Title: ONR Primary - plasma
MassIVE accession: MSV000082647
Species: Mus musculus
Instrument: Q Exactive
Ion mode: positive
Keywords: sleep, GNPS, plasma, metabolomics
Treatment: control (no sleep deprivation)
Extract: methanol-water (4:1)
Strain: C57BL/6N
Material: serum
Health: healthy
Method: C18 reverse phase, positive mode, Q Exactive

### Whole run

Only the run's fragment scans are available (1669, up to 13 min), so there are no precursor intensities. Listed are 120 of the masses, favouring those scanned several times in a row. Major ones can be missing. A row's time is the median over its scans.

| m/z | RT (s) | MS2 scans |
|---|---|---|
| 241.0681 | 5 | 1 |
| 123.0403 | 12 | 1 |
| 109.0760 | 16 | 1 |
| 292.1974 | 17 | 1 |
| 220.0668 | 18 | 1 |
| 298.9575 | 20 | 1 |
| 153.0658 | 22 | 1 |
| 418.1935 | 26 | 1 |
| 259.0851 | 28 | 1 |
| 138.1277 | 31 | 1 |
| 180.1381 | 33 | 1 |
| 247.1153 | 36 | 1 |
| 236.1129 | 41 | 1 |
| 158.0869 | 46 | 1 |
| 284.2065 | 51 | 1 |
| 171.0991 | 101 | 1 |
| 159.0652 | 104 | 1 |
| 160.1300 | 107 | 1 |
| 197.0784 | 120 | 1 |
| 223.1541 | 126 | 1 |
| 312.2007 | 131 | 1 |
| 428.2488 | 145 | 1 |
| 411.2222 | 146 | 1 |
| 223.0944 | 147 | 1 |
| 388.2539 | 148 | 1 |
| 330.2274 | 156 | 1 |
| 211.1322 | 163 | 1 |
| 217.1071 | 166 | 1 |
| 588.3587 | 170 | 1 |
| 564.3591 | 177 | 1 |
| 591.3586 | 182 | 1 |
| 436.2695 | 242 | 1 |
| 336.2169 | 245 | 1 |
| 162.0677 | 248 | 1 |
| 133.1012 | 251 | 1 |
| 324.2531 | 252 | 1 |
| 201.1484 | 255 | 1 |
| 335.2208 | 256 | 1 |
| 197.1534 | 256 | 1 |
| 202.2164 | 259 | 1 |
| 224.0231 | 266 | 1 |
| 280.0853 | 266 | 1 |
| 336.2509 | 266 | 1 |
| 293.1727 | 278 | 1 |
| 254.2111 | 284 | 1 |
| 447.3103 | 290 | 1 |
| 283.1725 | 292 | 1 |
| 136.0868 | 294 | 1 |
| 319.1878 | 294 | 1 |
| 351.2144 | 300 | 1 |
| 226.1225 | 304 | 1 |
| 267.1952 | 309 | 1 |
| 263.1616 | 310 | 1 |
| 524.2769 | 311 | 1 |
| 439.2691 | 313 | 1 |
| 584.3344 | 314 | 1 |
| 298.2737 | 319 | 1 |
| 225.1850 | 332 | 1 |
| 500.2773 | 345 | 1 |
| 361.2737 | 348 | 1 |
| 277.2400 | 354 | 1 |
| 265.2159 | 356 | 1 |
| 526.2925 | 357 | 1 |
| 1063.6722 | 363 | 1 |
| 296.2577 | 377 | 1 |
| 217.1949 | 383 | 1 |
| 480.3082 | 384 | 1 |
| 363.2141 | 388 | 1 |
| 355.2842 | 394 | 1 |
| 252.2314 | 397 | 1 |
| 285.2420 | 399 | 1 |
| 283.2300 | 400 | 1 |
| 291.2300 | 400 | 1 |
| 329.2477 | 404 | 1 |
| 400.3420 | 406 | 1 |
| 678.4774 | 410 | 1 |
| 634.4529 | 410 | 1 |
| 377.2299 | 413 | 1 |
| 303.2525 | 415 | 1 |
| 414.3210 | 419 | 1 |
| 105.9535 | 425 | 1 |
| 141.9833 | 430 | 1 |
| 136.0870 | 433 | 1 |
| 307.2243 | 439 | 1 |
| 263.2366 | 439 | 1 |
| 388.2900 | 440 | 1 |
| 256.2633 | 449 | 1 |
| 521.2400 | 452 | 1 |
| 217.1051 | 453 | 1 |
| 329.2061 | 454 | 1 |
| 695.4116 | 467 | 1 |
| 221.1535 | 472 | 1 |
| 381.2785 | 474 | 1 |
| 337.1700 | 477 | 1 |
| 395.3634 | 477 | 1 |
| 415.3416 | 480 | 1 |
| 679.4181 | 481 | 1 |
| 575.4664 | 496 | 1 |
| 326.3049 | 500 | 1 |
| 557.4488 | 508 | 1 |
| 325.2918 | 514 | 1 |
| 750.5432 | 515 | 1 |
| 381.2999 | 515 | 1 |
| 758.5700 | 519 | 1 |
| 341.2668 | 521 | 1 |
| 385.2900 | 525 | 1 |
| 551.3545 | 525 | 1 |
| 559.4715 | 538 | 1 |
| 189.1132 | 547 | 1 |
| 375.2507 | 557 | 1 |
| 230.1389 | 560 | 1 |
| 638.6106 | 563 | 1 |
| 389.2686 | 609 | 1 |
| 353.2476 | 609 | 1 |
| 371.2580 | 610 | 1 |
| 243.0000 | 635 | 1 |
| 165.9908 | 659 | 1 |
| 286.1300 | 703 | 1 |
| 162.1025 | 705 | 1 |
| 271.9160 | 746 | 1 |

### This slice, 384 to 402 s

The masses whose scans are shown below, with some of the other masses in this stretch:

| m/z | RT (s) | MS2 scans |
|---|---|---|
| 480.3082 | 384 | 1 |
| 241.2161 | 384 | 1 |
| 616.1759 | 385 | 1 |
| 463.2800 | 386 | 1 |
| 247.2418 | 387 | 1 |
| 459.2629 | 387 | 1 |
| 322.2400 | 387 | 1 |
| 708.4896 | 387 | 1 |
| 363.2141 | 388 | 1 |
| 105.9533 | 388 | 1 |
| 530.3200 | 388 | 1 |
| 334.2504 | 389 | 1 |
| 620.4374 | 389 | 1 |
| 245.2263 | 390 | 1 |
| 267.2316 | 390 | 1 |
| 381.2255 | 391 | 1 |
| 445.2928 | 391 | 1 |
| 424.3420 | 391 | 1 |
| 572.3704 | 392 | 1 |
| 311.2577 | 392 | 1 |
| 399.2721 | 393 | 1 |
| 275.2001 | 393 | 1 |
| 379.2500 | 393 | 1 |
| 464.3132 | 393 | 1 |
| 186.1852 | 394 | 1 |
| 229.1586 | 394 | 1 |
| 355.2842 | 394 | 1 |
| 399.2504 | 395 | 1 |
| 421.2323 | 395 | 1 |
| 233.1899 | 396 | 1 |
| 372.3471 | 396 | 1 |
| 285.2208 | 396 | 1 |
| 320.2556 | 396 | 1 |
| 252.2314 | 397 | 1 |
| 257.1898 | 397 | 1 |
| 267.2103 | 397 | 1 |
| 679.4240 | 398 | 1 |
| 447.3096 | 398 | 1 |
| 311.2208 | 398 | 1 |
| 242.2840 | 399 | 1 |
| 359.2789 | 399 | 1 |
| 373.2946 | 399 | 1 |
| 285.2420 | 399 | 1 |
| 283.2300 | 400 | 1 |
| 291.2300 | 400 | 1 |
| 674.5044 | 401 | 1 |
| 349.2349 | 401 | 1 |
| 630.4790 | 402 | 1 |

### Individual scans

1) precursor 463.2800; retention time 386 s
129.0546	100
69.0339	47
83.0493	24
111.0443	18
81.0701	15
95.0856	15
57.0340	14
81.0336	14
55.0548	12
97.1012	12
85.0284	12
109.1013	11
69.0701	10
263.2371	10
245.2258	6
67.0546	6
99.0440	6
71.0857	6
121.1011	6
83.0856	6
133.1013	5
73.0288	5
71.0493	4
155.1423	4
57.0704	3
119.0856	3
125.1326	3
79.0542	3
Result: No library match. No formula scored well. Fragments with one fitting formula: 129.0546 C6H9O3+, 121.1011 C9H13+, 111.0443 C6H7O2+, 109.1013 C8H13+, 99.0440 C5H7O2+, 97.1012 C7H13+, 95.0856 C7H11+, 85.0284 C4H5O2+, 83.0856 C6H11+, 83.0493 C5H7O+, 81.0701 C6H9+, 81.0336 C5H5O+, 71.0857 C5H11+, 69.0701 C5H9+, 69.0339 C4H5O+, 67.0546 C5H7+, 57.0340 C3H5O+, 55.0548 C4H7+.

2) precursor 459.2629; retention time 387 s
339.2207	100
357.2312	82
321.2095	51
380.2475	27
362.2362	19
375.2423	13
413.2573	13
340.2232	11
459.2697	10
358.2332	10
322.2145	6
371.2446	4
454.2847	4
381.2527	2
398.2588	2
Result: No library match. Ranked ion formulas (unconfirmed): C21H39N4O5S+ 0.31. Precursor loses CH2O2 to 413.2573.

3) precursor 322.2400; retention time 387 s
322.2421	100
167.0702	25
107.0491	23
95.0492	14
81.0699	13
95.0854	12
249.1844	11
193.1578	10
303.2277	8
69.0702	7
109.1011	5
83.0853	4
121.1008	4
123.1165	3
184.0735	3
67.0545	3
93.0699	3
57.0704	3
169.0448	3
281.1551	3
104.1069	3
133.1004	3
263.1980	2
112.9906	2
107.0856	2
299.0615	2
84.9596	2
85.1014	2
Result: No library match. No formula scored well. Fragments with one fitting formula: 121.1008 C9H13+, 109.1011 C8H13+, 107.0856 C8H11+, 107.0491 C7H7O+, 104.1069 C5H14NO+, 95.0854 C7H11+, 95.0492 C6H7O+, 93.0699 C7H9+, 85.1014 C6H13+, 83.0853 C6H11+, 81.0699 C6H9+, 69.0702 C5H9+, 67.0545 C5H7+, 57.0704 C4H9+.

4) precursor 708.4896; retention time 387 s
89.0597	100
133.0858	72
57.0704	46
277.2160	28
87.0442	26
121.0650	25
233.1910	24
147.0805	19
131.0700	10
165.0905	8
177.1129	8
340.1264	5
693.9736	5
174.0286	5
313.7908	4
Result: [M+NH4]+ of C36H66O12, probably Octoxynol-11, CC(C)(C)CC(C)(C)c1ccc(OCCOCCOCCOCCOCCOCCOCCOCCOCCOCCOCCO)cc1. Confidence 0.75.
Annotated peaks:
- 57.0704 C4H9+ (*C(C)(C)C)
- 87.0442 C4H7O2+
- 89.0597 C4H9O2+ (*CCOCCO)
- 121.0650 C8H9O+
- 131.0700 C6H11O3+
- 133.0858 C6H13O3+ (*CCOCCOCCO)
- 147.0805 C10H11O+
- 165.0905 C10H13O2+
- 177.1129 C8H17O4+ (*CCOCCOCCOCCO)
- 233.1910 C16H25O+ (*CCOc1ccc(C(C)(C)CC(C)(C)C)cc1)
- 277.2160 C18H29O2+ (*CCOCCOc1ccc(C(C)(C)CC(C)(C)C)cc1)
Candidates for C36H66O12 [M+NH4]+, with the chance of each:
- Octoxynol-11, CC(C)(C)CC(C)(C)c1ccc(OCCOCCOCCOCCOCCOCCOCCOCCOCCOCCOCCO)cc1 0.75
- CCCCCCCCc1ccc(OCCOCCOCCOCCOCCOCCOCCOCCOCCOCCOCCO)cc1 0.03
- not listed 0.22

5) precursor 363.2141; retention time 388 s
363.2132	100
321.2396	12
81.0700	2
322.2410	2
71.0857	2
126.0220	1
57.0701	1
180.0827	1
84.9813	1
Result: Tentative composition C19H32NaO5+. Another ion of the same compound would help confirm this.

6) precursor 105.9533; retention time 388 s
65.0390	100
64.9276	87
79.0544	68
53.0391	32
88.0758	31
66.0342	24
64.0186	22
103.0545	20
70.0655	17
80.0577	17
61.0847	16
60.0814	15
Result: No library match. No formula scored well.

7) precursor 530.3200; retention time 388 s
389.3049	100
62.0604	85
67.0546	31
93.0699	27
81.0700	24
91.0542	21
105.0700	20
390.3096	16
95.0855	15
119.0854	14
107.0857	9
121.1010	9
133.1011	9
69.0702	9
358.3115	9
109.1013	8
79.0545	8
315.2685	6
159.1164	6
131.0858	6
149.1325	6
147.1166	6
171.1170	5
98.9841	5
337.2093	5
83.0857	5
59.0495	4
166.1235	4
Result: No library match. Ranked ion formulas (unconfirmed): C27H45N3NaO6+ 0.14. Fragments with one fitting formula: 171.1170 C13H15+, 159.1164 C12H15+, 149.1325 C11H17+, 147.1166 C11H15+, 133.1011 C10H13+, 131.0858 C10H11+, 121.1010 C9H13+, 119.0854 C9H11+, 109.1013 C8H13+, 107.0857 C8H11+, 105.0700 C8H9+, 95.0855 C7H11+, 93.0699 C7H9+, 91.0542 C7H7+, 81.0700 C6H9+, 79.0545 C6H7+, 69.0702 C5H9+, 67.0546 C5H7+, 62.0604 C2H8NO+.

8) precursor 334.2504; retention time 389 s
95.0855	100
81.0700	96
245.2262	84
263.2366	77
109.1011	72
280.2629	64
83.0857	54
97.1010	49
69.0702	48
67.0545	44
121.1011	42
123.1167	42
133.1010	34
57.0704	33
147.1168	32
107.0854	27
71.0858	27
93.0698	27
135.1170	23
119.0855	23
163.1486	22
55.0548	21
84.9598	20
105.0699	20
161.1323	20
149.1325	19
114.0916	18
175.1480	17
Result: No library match. No formula scored well. Fragments with one fitting formula: 163.1486 C12H19+, 161.1323 C12H17+, 149.1325 C11H17+, 147.1168 C11H15+, 135.1170 C10H15+, 133.1010 C10H13+, 123.1167 C9H15+, 121.1011 C9H13+, 119.0855 C9H11+, 114.0916 C6H12NO+, 109.1011 C8H13+, 107.0854 C8H11+, 105.0699 C8H9+, 97.1010 C7H13+, 95.0855 C7H11+, 93.0698 C7H9+, 83.0857 C6H11+, 81.0700 C6H9+, 71.0858 C5H11+, 69.0702 C5H9+, 67.0545 C5H7+, 57.0704 C4H9+, 55.0548 C4H7+.

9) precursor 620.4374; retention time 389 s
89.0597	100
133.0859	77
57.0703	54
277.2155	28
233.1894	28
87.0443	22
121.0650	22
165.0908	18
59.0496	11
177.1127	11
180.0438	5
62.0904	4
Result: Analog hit: Nonoxynol-9 | CCCCCCCCCc1ccc(OCCOCCOCCOCCOCCOCCOCCOCCOCCO)cc1 | [M+NH4]+ | delta -14.0157 | -CH2. Ion C32H62NO10+, neutral C32H58O10. Reads as one CH2 fewer (demethylated form or lower homolog). The scaffold is a hypothesis.
Annotated peaks:
- 57.0703 C4H9+
- 87.0443 C4H7O2+
- 89.0597 C4H9O2+
- 121.0650 C8H9O+
- 133.0859 C6H13O3+
- 165.0908 C10H13O2+
- 177.1127 C8H17O4+
- 233.1894 C16H25O+
- 277.2155 C18H29O2+

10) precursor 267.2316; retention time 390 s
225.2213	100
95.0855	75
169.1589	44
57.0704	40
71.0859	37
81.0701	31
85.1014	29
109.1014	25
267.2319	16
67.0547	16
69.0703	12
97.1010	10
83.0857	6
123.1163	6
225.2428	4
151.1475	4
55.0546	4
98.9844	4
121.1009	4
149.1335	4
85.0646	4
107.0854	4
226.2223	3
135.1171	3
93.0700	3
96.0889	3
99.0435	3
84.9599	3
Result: Ion formula C17H31O2+; adduct and structure open. Confidence 0.97.
Annotated peaks:
- 55.0546 C4H7+
- 57.0704 C4H9+
- 67.0547 C5H7+
- 69.0703 C5H9+
- 71.0859 C5H11+
- 81.0701 C6H9+
- 83.0857 C6H11+
- 85.1014 C6H13+
- 95.0855 C7H11+
- 97.1010 C7H13+
- 109.1014 C8H13+
- 123.1163 C9H15+
- 151.1475 C11H19+
- 169.1589 C11H21O+ loss of C6H10O
- 225.2213 C15H29O+ loss of C2H2O
- 267.2319 C17H31O2+ precursor

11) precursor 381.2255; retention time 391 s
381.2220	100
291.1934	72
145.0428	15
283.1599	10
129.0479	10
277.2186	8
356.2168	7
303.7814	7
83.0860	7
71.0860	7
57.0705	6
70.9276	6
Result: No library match. No formula scored well. Fragments with one fitting formula: 83.0860 C6H11+, 71.0860 C5H11+.

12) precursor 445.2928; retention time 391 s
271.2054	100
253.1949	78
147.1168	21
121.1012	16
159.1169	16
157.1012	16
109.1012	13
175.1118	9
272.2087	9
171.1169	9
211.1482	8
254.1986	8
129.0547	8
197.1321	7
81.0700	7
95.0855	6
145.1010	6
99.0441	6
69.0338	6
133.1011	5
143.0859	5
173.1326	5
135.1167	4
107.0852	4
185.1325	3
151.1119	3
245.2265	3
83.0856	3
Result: C27H41O5+; most likely C27H40O5 as [M+H]+. No structure assigned. Confidence 0.97. Class: Steroids and steroid derivatives.
Annotated peaks:
- 69.0338 C4H5O+
- 81.0700 C6H9+
- 95.0855 C7H11+
- 99.0441 C5H7O2+
- 107.0852 C8H11+
- 109.1012 C8H13+
- 121.1012 C9H13+
- 129.0547 C6H9O3+
- 133.1011 C10H13+
- 135.1167 C10H15+
- 143.0859 C11H11+
- 145.1010 C11H13+
- 147.1168 C11H15+
- 157.1012 C12H13+
- 159.1169 C12H15+
- 171.1169 C13H15+
- 173.1326 C13H17+
- 175.1118 C12H15O+
- 197.1321 C15H17+
- 211.1482 C16H19+
- 253.1949 C19H25+
- 271.2054 C19H27O+

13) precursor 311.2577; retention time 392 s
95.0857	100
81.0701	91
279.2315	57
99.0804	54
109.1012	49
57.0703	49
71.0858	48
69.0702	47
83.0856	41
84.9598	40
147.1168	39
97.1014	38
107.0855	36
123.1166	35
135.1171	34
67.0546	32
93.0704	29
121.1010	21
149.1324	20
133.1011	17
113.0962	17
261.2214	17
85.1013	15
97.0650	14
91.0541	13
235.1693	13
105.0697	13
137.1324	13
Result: Ion formula C19H35O3+; adduct and structure open. Confidence 1.00.
Annotated peaks:
- 57.0703 C4H9+
- 67.0546 C5H7+
- 69.0702 C5H9+
- 71.0858 C5H11+
- 81.0701 C6H9+
- 83.0856 C6H11+
- 85.1013 C6H13+
- 91.0541 C7H7+
- 93.0704 C7H9+
- 95.0857 C7H11+
- 97.0650 C6H9O+
- 97.1014 C7H13+
- 99.0804 C6H11O+
- 105.0697 C8H9+
- 107.0855 C8H11+
- 109.1012 C8H13+
- 113.0962 C7H13O+
- 121.1010 C9H13+
- 123.1166 C9H15+
- 133.1011 C10H13+
- 135.1171 C10H15+
- 137.1324 C10H17+
- 147.1168 C11H15+
- 149.1324 C11H17+
- 261.2214 C18H29O+
- 279.2315 C18H31O2+ loss of CH4O

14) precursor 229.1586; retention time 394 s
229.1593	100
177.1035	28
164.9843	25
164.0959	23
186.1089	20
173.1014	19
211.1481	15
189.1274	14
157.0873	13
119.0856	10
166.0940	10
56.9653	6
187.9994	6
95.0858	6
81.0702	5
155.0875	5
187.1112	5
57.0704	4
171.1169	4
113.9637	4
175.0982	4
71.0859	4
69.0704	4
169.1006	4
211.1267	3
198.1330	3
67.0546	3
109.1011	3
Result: Tentative composition C16H21O+. This scan alone may not settle the call.

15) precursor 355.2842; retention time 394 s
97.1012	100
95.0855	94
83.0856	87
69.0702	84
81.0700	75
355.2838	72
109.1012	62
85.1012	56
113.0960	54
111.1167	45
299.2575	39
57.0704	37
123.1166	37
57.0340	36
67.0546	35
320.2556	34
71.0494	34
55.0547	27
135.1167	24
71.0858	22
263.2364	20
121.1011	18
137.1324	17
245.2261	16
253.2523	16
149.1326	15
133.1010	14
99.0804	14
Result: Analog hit: MG 16:1 | [M+H-H2O]+ | delta +44.0262 | +C2H4O. That gives C21H39O4+. Treat the relationship as a lead only.
Annotated peaks:
- 55.0547 C4H7+
- 57.0340 C3H5O+
- 57.0704 C4H9+
- 67.0546 C5H7+
- 69.0702 C5H9+
- 71.0494 C4H7O+
- 71.0858 C5H11+
- 81.0700 C6H9+
- 83.0856 C6H11+
- 85.1012 C6H13+
- 95.0855 C7H11+
- 97.1012 C7H13+
- 99.0804 C6H11O+
- 109.1012 C8H13+
- 111.1167 C8H15+
- 113.0960 C7H13O+
- 121.1011 C9H13+
- 123.1166 C9H15+
- 135.1167 C10H15+
- 137.1324 C10H17+
- 149.1326 C11H17+
- 263.2364 C18H31O+ loss of C3H8O3
- 355.2838 C21H39O4+ precursor

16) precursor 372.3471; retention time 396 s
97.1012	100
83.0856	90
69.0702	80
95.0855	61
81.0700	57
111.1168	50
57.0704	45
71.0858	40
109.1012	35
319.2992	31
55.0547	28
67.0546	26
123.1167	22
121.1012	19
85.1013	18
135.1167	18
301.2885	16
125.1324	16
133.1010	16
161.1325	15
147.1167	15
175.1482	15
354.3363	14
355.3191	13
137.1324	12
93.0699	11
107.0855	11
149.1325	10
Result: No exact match. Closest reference: FA 22:1 amide ([M+H]+ 338.3417), shifted by +34.0055 (+H2O2). Likely C22H45NO3, observed as [M+H]+. Treat the relationship as a lead only.
Annotated peaks:
- 55.0547 C4H7+
- 57.0704 C4H9+
- 67.0546 C5H7+
- 69.0702 C5H9+
- 71.0858 C5H11+
- 81.0700 C6H9+
- 83.0856 C6H11+
- 85.1013 C6H13+
- 93.0699 C7H9+
- 95.0855 C7H11+
- 97.1012 C7H13+
- 107.0855 C8H11+
- 109.1012 C8H13+
- 111.1168 C8H15+
- 121.1012 C9H13+
- 123.1167 C9H15+
- 125.1324 C9H17+
- 135.1167 C10H15+
- 137.1324 C10H17+
- 149.1325 C11H17+

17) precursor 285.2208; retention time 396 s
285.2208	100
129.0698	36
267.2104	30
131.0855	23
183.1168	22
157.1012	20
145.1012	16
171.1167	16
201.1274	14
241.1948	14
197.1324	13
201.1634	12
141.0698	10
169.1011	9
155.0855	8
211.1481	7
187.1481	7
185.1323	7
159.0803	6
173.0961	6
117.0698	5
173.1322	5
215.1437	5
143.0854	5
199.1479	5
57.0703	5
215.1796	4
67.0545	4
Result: Ion formula C20H29O+; adduct and structure open. Confidence 1.00.
Annotated peaks:
- 57.0703 C4H9+
- 67.0545 C5H7+
- 117.0698 C9H9+
- 129.0698 C10H9+
- 131.0855 C10H11+
- 141.0698 C11H9+
- 143.0854 C11H11+
- 145.1012 C11H13+
- 155.0855 C12H11+
- 157.1012 C12H13+
- 159.0803 C11H11O+
- 169.1011 C13H13+
- 171.1167 C13H15+
- 173.0961 C12H13O+
- 173.1322 C13H17+
- 183.1168 C14H15+
- 185.1323 C14H17+
- 187.1481 C14H19+ loss of C6H10O
- 197.1324 C15H17+ loss of C5H12O
- 199.1479 C15H19+ loss of C5H10O
- 201.1274 C14H17O+ loss of C6H12
- 201.1634 C15H21+ loss of C5H8O
- 211.1481 C16H19+ loss of C4H10O
- 215.1437 C15H19O+ loss of C5H10
- 215.1796 C16H23+ loss of C4H6O
- 241.1948 C18H25+ loss of C2H4O
- 267.2104 C20H27+ loss of H2O
- 285.2208 C20H29O+ precursor

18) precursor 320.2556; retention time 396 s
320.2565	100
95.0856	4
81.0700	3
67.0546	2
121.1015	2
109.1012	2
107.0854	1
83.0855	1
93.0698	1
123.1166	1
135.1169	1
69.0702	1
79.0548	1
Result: Ion formula C18H35NNaO2+; adduct and structure open. Another ion of the same compound would help confirm this. Confidence 0.98.
Annotated peaks:
- 67.0546 C5H7+
- 69.0702 C5H9+
- 79.0548 C6H7+
- 81.0700 C6H9+
- 83.0855 C6H11+
- 93.0698 C7H9+
- 95.0856 C7H11+
- 107.0854 C8H11+
- 109.1012 C8H13+
- 121.1015 C9H13+
- 123.1166 C9H15+
- 135.1169 C10H15+
- 320.2565 C18H35NNaO2+ precursor

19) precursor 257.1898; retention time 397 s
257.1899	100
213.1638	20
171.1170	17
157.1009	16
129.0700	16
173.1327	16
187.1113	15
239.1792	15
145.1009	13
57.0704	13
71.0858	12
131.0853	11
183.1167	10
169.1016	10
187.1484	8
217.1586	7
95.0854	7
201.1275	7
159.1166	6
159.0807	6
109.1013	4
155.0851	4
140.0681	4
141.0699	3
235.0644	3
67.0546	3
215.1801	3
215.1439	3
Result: Ion formula C18H25O+; adduct and structure open. Confidence 0.99.
Annotated peaks:
- 57.0704 C4H9+
- 67.0546 C5H7+
- 71.0858 C5H11+
- 95.0854 C7H11+
- 109.1013 C8H13+
- 129.0700 C10H9+
- 131.0853 C10H11+
- 141.0699 C11H9+
- 145.1009 C11H13+
- 155.0851 C12H11+
- 157.1009 C12H13+
- 159.0807 C11H11O+ loss of C7H14
- 159.1166 C12H15+ loss of C6H10O
- 169.1016 C13H13+ loss of C5H12O
- 171.1170 C13H15+ loss of C5H10O
- 173.1327 C13H17+ loss of C5H8O
- 183.1167 C14H15+ loss of C4H10O
- 187.1113 C13H15O+ loss of C5H10
- 187.1484 C14H19+ loss of C4H6O
- 201.1275 C14H17O+ loss of C4H8
- 213.1638 C16H21+ loss of C2H4O
- 215.1439 C15H19O+ loss of C3H6
- 215.1801 C16H23+ loss of C2H2O
- 217.1586 C15H21O+ loss of C3H4
- 239.1792 C18H23+ loss of H2O
- 257.1899 C18H25O+ precursor

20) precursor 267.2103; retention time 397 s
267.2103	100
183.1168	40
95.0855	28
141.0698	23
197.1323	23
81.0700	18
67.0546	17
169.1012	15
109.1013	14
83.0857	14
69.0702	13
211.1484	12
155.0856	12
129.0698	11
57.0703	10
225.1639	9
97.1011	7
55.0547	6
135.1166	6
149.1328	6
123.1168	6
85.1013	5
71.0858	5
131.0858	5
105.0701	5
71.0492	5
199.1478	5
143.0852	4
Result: Ion formula C20H27+; adduct and structure open. Confidence 0.98.
Annotated peaks:
- 55.0547 C4H7+
- 57.0703 C4H9+
- 67.0546 C5H7+
- 69.0702 C5H9+
- 71.0858 C5H11+
- 81.0700 C6H9+
- 83.0857 C6H11+
- 85.1013 C6H13+
- 95.0855 C7H11+
- 97.1011 C7H13+
- 105.0701 C8H9+
- 109.1013 C8H13+
- 123.1168 C9H15+
- 129.0698 C10H9+
- 131.0858 C10H11+
- 135.1166 C10H15+
- 141.0698 C11H9+
- 143.0852 C11H11+
- 149.1328 C11H17+
- 155.0856 C12H11+
- 169.1012 C13H13+ loss of C7H14
- 183.1168 C14H15+ loss of C6H12
- 197.1323 C15H17+ loss of C5H10
- 199.1478 C15H19+ loss of C5H8
- 211.1484 C16H19+ loss of C4H8
- 225.1639 C17H21+ loss of C3H6
- 267.2103 C20H27+ precursor

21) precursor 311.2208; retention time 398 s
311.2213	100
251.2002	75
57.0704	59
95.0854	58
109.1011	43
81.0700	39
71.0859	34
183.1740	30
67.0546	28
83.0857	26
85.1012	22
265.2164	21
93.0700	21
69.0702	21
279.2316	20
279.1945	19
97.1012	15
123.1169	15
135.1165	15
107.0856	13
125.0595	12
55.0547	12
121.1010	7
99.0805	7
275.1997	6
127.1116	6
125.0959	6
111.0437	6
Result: Ion formula C18H31O4+; adduct and structure open. Confidence 0.96.
Annotated peaks:
- 55.0547 C4H7+
- 57.0704 C4H9+
- 67.0546 C5H7+
- 69.0702 C5H9+
- 71.0859 C5H11+
- 81.0700 C6H9+
- 83.0857 C6H11+
- 85.1012 C6H13+
- 93.0700 C7H9+
- 95.0854 C7H11+
- 97.1012 C7H13+
- 99.0805 C6H11O+
- 107.0856 C8H11+
- 109.1011 C8H13+
- 111.0437 C6H7O2+
- 121.1010 C9H13+
- 123.1169 C9H15+
- 125.0595 C7H9O2+
- 125.0959 C8H13O+
- 127.1116 C8H15O+
- 135.1165 C10H15+
- 183.1740 C12H23O+
- 251.2002 C16H27O2+ loss of C2H4O2
- 265.2164 C17H29O2+ loss of CH2O2
- 275.1997 C18H27O2+ loss of 2 H2O
- 279.1945 C17H27O3+ loss of CH4O
- 311.2213 C18H31O4+ precursor

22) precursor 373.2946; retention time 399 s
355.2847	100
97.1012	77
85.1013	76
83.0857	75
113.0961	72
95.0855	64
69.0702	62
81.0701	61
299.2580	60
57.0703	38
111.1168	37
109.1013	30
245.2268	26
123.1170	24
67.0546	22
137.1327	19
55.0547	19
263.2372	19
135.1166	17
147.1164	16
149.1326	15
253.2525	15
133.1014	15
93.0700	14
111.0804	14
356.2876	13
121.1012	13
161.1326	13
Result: Tentatively the lipid MG 18:1;O (C21H40O5, [M+H]+). Confidence 0.66.
Annotated peaks:
- 55.0547 C4H7+
- 57.0703 C4H9+
- 67.0546 C5H7+
- 69.0702 C5H9+
- 81.0701 C6H9+
- 83.0857 C6H11+
- 85.1013 C6H13+
- 93.0700 C7H9+
- 95.0855 C7H11+
- 97.1012 C7H13+
- 109.1013 C8H13+
- 111.0804 C7H11O+
- 111.1168 C8H15+
- 113.0961 C7H13O+
- 121.1012 C9H13+
- 123.1170 C9H15+
- 133.1014 C10H13+
- 135.1166 C10H15+
- 137.1327 C10H17+
- 147.1164 C11H15+
- 149.1326 C11H17+
- 161.1326 C12H17+
- 245.2268 C18H29+
- 253.2525 C17H33O+
- 263.2372 C18H31O+
- 299.2580 C18H35O3+ loss of C3H6O2
- 355.2847 C21H39O4+ loss of H2O

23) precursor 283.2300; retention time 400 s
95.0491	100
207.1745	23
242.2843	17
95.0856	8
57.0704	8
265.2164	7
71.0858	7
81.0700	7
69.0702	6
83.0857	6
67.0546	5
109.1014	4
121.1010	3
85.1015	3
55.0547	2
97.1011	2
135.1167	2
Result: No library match. No formula scored well. Fragments with one fitting formula: 83.0857 C6H11+, 81.0700 C6H9+, 71.0858 C5H11+, 69.0702 C5H9+, 67.0546 C5H7+, 57.0704 C4H9+.

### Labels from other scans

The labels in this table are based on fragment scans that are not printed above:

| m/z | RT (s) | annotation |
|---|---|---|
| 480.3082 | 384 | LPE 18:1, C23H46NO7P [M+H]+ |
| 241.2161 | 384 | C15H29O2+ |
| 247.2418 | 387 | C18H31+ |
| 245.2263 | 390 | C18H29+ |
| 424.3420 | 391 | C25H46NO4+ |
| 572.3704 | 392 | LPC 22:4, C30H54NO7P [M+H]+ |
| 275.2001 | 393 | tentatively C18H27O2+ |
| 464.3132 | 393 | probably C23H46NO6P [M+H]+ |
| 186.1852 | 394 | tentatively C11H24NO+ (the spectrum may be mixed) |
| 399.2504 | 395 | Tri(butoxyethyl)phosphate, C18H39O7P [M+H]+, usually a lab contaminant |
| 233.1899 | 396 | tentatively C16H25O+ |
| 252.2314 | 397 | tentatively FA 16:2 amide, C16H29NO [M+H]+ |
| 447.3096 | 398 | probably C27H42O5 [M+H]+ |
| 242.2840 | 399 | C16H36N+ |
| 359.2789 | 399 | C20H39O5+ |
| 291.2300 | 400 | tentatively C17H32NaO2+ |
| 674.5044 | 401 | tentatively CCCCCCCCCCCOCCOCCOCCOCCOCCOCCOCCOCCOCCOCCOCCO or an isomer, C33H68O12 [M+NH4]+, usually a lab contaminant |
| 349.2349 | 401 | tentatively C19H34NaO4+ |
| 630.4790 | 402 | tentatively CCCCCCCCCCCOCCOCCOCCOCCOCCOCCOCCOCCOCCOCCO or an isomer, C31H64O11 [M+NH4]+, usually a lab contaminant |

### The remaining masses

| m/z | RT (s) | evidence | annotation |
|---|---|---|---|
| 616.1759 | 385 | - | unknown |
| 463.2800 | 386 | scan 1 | unknown |
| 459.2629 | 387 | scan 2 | unknown |
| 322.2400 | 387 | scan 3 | unknown |
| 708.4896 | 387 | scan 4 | likely Octoxynol-11, C36H66O12 [M+NH4]+, usually a lab contaminant |
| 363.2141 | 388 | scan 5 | tentatively C19H32NaO5+ |
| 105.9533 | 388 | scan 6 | unknown |
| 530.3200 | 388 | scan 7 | unknown |
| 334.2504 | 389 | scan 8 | unknown |
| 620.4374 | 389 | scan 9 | probably C32H58O10 [M+NH4]+ |
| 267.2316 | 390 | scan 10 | C17H31O2+ |
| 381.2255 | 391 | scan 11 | unknown |
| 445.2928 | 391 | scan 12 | probably C27H40O5 [M+H]+ |
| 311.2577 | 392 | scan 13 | C19H35O3+ |
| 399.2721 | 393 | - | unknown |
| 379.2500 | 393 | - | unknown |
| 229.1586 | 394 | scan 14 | tentatively C16H21O+ |
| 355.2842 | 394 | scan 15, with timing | probably [M+H-H2O]+ of the molecule that gives 373.2946 (tentatively MG 18:1;O) |
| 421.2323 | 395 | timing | probably [M+Na]+ of the molecule that gives 399.2504 (Tri(butoxyethyl)phosphate), usually a lab contaminant |
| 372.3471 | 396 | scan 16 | probably C22H45NO3 [M+H]+ |
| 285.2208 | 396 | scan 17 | C20H29O+ |
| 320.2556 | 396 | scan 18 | probably C18H35NNaO2+ |
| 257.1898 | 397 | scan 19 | C18H25O+ |
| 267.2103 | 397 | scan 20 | C20H27+ |
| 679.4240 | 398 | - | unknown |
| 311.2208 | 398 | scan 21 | C18H31O4+ |
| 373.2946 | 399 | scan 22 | tentatively MG 18:1;O, C21H40O5 [M+H]+ |
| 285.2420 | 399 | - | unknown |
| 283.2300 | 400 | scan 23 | unknown |

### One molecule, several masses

- At 395 s, 2 masses probably come from one molecule, Tri(butoxyethyl)phosphate (C18H39O7P), usually a lab contaminant: 399.2504 [M+H]+ and 421.2323 [M+Na]+.
- At 399 s, 2 masses probably come from one molecule, tentatively MG 18:1;O (C21H40O5): 373.2946 [M+H]+ and 355.2842 [M+H-H2O]+.